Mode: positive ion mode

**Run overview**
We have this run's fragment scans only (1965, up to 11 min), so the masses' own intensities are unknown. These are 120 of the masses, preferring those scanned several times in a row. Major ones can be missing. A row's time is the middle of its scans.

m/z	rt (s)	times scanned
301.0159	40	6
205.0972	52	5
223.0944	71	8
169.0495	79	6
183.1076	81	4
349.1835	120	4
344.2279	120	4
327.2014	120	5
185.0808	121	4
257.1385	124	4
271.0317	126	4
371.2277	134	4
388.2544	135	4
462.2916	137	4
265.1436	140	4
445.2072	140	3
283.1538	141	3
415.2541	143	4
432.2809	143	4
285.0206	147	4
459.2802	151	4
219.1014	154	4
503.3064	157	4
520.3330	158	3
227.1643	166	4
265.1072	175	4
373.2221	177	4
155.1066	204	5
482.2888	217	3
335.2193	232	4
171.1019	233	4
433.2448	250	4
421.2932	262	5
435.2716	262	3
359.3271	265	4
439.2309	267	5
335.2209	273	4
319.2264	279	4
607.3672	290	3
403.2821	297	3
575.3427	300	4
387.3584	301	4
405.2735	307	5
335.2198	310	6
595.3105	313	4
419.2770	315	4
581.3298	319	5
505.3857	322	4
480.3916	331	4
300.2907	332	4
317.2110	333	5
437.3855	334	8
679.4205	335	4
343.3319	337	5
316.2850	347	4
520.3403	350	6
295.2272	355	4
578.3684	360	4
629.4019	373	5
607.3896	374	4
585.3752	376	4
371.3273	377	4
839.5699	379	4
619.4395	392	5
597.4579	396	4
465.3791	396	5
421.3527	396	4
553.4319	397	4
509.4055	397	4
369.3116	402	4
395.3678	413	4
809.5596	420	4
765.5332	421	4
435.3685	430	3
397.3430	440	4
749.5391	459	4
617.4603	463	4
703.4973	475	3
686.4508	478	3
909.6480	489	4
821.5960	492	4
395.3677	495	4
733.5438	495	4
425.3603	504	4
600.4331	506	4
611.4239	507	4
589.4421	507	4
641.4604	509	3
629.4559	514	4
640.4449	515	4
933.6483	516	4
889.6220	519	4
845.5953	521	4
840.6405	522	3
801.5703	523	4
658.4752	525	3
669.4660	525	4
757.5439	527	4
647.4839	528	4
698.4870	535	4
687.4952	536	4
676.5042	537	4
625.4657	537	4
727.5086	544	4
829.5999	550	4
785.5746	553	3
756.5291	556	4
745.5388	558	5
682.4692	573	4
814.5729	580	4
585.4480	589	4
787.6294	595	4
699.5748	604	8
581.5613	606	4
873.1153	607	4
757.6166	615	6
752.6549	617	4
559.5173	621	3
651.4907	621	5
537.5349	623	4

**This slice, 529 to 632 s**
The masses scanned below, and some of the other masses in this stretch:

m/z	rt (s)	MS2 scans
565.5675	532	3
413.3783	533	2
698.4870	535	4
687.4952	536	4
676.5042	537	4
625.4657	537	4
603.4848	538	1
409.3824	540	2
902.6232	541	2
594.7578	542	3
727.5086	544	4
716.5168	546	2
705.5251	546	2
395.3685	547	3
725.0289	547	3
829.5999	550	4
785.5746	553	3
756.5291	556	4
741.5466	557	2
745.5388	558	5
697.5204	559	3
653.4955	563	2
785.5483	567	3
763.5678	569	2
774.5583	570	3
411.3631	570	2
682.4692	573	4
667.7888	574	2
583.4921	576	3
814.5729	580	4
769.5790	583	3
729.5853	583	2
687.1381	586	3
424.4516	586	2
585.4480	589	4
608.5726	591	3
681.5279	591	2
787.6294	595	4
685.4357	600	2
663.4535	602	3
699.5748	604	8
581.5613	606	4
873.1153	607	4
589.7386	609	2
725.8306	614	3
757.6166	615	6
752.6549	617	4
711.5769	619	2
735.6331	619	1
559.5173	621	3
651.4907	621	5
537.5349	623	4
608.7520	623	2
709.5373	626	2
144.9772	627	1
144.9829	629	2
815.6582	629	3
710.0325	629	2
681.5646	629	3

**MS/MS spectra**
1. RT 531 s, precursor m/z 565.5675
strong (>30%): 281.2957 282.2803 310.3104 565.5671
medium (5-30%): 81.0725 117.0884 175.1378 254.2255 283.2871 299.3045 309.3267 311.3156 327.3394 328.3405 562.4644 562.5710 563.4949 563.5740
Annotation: Ion C36H73N2O2+, likely [M+H]+ of C36H72N2O2; structure open. (p = 0.81).
Annotated peaks: 281.2957 = C18H37N2+; 282.2803 = C18H36NO+; 299.3045 = C18H39N2O+; 309.3267 = C20H41N2+; 310.3104 = C20H40NO+; 565.5671 = C36H73N2O2+ (precursor)
Chance of each structure for C36H72N2O2 [M+H]+: N-[2-(hexadecanoylamino)ethyl]octadecanamide, CCCCCCCCCCCCCCCCCC(=O)NCCNC(=O)CCCCCCCCCCCCCCC (0.31); N-[4-(hexadecanoylamino)butyl]hexadecanamide, CCCCCCCCCCCCCCCC(=O)NCCCCNC(=O)CCCCCCCCCCCCCCC (0.16); none of these (0.53)

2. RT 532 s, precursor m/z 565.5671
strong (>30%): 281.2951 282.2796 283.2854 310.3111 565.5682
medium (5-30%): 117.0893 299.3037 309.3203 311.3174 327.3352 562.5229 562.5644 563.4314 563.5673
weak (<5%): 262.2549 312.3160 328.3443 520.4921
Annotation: [M+H]+ of C36H72N2O2; a weak lead is N-[2-(hexadecanoylamino)ethyl]octadecanamide, CCCCCCCCCCCCCCCCCC(=O)NCCNC(=O)CCCCCCCCCCCCCCC or something close to it. A better scan would help confirm this. (p = 0.69).
Annotated peaks: 281.2951 = C18H37N2+; 282.2796 = C18H36NO+; 310.3111 = C20H40NO+; 565.5682 = C36H73N2O2+ (precursor)

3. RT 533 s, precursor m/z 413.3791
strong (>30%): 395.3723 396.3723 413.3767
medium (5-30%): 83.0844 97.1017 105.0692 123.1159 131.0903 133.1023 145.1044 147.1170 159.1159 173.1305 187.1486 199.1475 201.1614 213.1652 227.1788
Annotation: Ion formula probably C29H49O+.

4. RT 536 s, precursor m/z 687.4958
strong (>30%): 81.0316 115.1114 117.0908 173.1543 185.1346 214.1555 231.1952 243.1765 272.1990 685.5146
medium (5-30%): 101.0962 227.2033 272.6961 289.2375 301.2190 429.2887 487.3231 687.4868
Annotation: Fragments with one fitting formula: 173.1543 C10H21O2+, 117.0908 C6H13O2+, 101.0962 C6H13O+. No confident formula. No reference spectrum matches.

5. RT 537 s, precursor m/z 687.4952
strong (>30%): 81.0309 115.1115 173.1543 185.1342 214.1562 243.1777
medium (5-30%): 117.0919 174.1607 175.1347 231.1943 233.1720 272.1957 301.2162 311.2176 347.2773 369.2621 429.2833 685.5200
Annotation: Fragments with one fitting formula: 173.1543 C10H21O2+, 115.1115 C7H15O+. No confident formula. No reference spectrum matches.

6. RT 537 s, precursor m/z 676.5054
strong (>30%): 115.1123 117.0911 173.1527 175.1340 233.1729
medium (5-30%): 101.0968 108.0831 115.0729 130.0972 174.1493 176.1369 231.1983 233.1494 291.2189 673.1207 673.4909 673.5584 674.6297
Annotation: Fragments with one fitting formula: 174.1493 C9H20NO2+, 130.0972 C5H12N3O+, 117.0911 C6H13O2+, 115.1123 C7H15O+, 101.0968 C6H13O+. No confident formula. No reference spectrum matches.

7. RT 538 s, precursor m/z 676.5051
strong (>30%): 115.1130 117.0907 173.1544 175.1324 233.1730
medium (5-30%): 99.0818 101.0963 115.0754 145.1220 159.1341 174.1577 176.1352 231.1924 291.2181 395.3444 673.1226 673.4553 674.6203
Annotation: Fragments with one fitting formula: 115.0754 C6H11O2+, 101.0963 C6H13O+. No confident formula. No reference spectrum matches.

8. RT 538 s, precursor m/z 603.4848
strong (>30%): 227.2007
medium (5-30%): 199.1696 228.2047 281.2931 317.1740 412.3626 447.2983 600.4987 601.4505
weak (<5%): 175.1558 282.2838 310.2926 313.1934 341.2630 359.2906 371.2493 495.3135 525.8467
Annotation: Ion formula probably C34H67O8+. (p = 0.57).
Annotated peaks: 199.1696 = C12H23O2+; 227.2007 = C14H27O2+
Chance of each structure for C34H66O8 [M+H]+: CCCCCCCCCCCC(=O)OCCOCCOCCOCCOCCOC(=O)CCCCCCCCCCC (0.21); none of these (0.79)

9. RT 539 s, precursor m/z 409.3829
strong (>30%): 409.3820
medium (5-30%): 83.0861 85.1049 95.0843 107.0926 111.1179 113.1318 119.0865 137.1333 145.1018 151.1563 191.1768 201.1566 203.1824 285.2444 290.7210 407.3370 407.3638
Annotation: Ion formula C30H49+; adduct and structure open. A better scan would help confirm this.

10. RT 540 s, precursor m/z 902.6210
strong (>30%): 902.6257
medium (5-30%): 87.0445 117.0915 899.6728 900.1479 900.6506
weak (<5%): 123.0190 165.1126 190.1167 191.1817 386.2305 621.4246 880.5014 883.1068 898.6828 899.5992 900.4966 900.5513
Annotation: Fragments with one fitting formula: 123.0190 C5H3N2O2+, 117.0915 C6H13O2+, 87.0445 C4H7O2+. No confident formula. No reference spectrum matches.

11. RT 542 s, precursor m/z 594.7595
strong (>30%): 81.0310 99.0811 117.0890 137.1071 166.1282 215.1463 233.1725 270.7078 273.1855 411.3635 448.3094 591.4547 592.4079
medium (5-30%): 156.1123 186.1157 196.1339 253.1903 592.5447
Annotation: Fragments with one fitting formula: 156.1123 C7H14N3O+, 137.1071 C8H13N2+, 99.0811 C6H11O+. No confident formula. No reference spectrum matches.

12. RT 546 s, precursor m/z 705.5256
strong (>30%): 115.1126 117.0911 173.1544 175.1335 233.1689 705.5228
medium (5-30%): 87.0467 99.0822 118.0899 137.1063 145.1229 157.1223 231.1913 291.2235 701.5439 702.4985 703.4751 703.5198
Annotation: Fragments with one fitting formula: 157.1223 C9H17O2+, 145.1229 C8H17O2+, 117.0911 C6H13O2+. No confident formula. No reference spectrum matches.

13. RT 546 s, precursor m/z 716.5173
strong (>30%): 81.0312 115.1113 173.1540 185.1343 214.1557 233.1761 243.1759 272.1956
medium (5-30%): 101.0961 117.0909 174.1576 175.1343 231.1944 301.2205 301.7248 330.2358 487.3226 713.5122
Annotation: Fragments with one fitting formula: 173.1540 C10H21O2+, 117.0909 C6H13O2+, 101.0961 C6H13O+. No confident formula. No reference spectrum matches.

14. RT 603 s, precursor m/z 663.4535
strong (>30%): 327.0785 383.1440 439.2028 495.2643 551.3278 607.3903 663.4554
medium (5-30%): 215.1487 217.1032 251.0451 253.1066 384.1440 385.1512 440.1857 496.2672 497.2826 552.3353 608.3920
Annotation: [M+H]+ of C42H63O4P, probably Tris(2,4-di-tert-butylphenyl)phosphate, CC(C)(C)c1ccc(OP(=O)(Oc2ccc(C(C)(C)C)cc2C(C)(C)C)Oc2ccc(C(C)(C)C)cc2C(C)(C)C)c(C(C)(C)C)c1. (p = 0.80). Class: Organic phosphoric acids and derivatives.
Annotated peaks: 327.0785 = C18H16O4P+; 439.2028 = C26H32O4P+; 495.2643 = C30H40O4P+; 497.2826 = C30H42O4P+; 551.3278 = C34H48O4P+; 552.3353 = C34H49O4P+•; 607.3903 = C38H56O4P+; 663.4554 = C42H64O4P+ (precursor)
Chance of each structure for C42H63O4P [M+H]+: Tris(2,4-di-tert-butylphenyl)phosphate, CC(C)(C)c1ccc(OP(=O)(Oc2ccc(C(C)(C)C)cc2C(C)(C)C)Oc2ccc(C(C)(C)C)cc2C(C)(C)C)c(C(C)(C)C)c1 (0.80); none of these (0.20)

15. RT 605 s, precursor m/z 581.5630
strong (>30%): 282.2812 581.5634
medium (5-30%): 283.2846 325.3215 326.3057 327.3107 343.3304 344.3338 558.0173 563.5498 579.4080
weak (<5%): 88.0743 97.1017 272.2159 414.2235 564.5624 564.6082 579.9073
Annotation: Ion formula probably C36H73N2O3+. A better scan would help confirm this.

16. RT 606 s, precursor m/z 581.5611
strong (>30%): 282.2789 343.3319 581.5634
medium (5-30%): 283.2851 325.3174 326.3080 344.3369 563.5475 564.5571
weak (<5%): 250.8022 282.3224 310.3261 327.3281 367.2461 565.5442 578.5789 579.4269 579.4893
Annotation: Ion formula probably C36H73N2O3+. A better scan would help confirm this. (p = 0.81).
Annotated peaks: 282.2789 = C18H36NO+; 343.3319 = C20H43N2O2+; 581.5634 = C36H73N2O3+ (precursor)

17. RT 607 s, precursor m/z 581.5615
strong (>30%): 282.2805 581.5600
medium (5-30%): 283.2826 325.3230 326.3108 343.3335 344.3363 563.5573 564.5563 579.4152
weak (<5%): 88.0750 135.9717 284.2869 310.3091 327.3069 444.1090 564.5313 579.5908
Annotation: Ion formula probably C36H73N2O3+. A better scan would help confirm this.

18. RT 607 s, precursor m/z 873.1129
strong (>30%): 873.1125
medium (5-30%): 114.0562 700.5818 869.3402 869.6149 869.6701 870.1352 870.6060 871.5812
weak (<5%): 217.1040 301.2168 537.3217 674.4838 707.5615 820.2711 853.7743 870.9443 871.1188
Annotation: No confident formula. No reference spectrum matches.

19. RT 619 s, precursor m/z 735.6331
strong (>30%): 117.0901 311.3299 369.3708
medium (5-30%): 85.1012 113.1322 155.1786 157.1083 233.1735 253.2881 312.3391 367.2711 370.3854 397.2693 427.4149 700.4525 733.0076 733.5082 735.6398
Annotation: Fragments with one fitting formula: 157.1083 C6H13N4O+, 113.1322 C8H17+, 85.1012 C6H13+. No confident formula. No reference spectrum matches.

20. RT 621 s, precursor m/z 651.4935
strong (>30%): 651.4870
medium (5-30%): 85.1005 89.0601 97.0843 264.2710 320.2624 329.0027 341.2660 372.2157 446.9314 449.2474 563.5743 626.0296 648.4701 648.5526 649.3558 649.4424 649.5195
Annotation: Fragments with one fitting formula: 89.0601 C4H9O2+, 85.1005 C6H13+. Commonly read as 89.0601 (polyethylene glycol unit), though other structures fit. No confident formula. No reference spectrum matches.

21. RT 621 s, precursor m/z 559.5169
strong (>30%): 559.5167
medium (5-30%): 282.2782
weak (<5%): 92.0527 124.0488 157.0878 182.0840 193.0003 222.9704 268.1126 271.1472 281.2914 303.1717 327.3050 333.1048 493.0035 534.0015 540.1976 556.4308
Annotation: Ion formula probably C34H68N2NaO2+. Another ion of the same compound would help confirm this.

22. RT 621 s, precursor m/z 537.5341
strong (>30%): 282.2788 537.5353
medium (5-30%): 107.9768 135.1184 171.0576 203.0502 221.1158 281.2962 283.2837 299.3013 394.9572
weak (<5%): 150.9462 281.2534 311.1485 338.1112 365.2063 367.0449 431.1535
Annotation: Ion formula probably C34H69N2O2+. (p = 0.58).
Annotated peaks: 281.2962 = C18H37N2+; 282.2788 = C18H36NO+; 537.5353 = C34H69N2O2+ (precursor)
Chance of each structure for C34H68N2O2 [M+H]+: N-[2-(hexadecanoylamino)ethyl]hexadecanamide, CCCCCCCCCCCCCCCC(=O)NCCNC(=O)CCCCCCCCCCCCCCC (0.38); none of these (0.62)

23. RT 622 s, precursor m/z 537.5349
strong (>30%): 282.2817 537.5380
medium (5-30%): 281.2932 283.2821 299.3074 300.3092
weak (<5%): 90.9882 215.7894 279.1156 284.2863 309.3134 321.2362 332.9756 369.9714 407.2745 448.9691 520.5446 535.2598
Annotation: Ion formula C34H69N2O2+; adduct and structure open. A better scan would help confirm this.

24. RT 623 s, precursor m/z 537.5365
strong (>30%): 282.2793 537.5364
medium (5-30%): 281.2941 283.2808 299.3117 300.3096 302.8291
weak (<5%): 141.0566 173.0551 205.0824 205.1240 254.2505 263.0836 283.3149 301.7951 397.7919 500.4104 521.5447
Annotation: Ion formula probably C34H69N2O2+. A better scan would help confirm this. (p = 0.90).
Annotated peaks: 281.2941 = C18H37N2+; 282.2793 = C18H36NO+; 537.5364 = C34H69N2O2+ (precursor)
Chance of each structure for C34H68N2O2 [M+H]+: N-[2-(hexadecanoylamino)ethyl]hexadecanamide, CCCCCCCCCCCCCCCC(=O)NCCNC(=O)CCCCCCCCCCCCCCC (0.33); 2-hexyl-N-[2-(2-hexyldecanoylamino)ethyl]decanamide, CCCCCCCCC(CCCCCC)C(=O)NCCNC(=O)C(CCCCCC)CCCCCCCC (0.05); none of these (0.62)

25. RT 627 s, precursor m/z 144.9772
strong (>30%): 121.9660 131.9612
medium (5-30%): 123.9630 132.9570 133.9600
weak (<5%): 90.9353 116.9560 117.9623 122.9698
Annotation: Likely inorganic or metal-containing ion. (p = 0.80)

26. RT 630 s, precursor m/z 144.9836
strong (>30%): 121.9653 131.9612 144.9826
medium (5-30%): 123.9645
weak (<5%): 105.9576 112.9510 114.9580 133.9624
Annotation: Likely inorganic or metal-containing ion. (p = 0.80)

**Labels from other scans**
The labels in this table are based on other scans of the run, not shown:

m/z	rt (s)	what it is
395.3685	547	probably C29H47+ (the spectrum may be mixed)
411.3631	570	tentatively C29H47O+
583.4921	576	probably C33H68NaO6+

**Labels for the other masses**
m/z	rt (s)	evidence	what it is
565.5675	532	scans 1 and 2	tentatively N-[2-(hexadecanoylamino)ethyl]octadecanamide or an isomer, C36H72N2O2 [M+H]+, usually a lab contaminant
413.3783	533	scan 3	tentatively C29H49O+
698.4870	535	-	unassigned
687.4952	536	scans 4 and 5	unassigned
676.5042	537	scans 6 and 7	unassigned
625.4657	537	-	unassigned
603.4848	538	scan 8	tentatively C34H67O8+
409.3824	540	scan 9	probably C30H49+
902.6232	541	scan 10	unassigned
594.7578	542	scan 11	unassigned
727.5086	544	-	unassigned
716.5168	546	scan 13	unassigned
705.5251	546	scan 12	unassigned
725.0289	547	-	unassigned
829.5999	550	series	probably a PEG-type polymer or detergent, in a series with steps of C2H4O
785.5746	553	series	probably a PEG-type polymer or detergent, in a series with steps of C2H4O
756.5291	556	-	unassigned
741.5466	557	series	probably a PEG-type polymer or detergent, in a series with steps of C2H4O
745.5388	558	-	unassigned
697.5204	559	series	probably a PEG-type polymer or detergent, in a series with steps of C2H4O
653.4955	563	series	probably a PEG-type polymer or detergent, in a series with steps of C2H4O
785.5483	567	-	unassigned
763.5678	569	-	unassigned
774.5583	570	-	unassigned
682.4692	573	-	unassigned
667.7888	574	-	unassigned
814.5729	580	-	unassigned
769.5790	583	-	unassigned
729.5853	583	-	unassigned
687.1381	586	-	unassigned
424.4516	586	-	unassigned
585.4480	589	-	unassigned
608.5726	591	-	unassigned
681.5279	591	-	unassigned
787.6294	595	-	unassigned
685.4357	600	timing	probably [M+Na]+ of the molecule that gives 663.4535 (likely Tris(2,4-di-tert-butylphenyl)phosphate), usually a lab contaminant
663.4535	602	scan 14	likely Tris(2,4-di-tert-butylphenyl)phosphate, C42H63O4P [M+H]+, usually a lab contaminant
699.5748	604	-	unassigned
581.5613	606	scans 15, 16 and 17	tentatively C36H73N2O3+
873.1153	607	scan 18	unassigned
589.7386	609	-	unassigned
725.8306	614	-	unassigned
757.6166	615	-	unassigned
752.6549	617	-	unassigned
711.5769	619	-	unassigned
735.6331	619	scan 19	unassigned
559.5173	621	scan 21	tentatively C34H68N2NaO2+
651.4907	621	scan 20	unassigned
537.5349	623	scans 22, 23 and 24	tentatively C34H69N2O2+
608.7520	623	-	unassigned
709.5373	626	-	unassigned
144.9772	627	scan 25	probably an inorganic or metal-containing ion
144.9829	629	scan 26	probably an inorganic or metal-containing ion
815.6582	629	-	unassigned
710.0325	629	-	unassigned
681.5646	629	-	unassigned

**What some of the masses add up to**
- At 602 s, 2 masses probably come from one molecule, likely Tris(2,4-di-tert-butylphenyl)phosphate (C42H63O4P), usually a lab contaminant: 663.4535 [M+H]+ and 685.4357 [M+Na]+.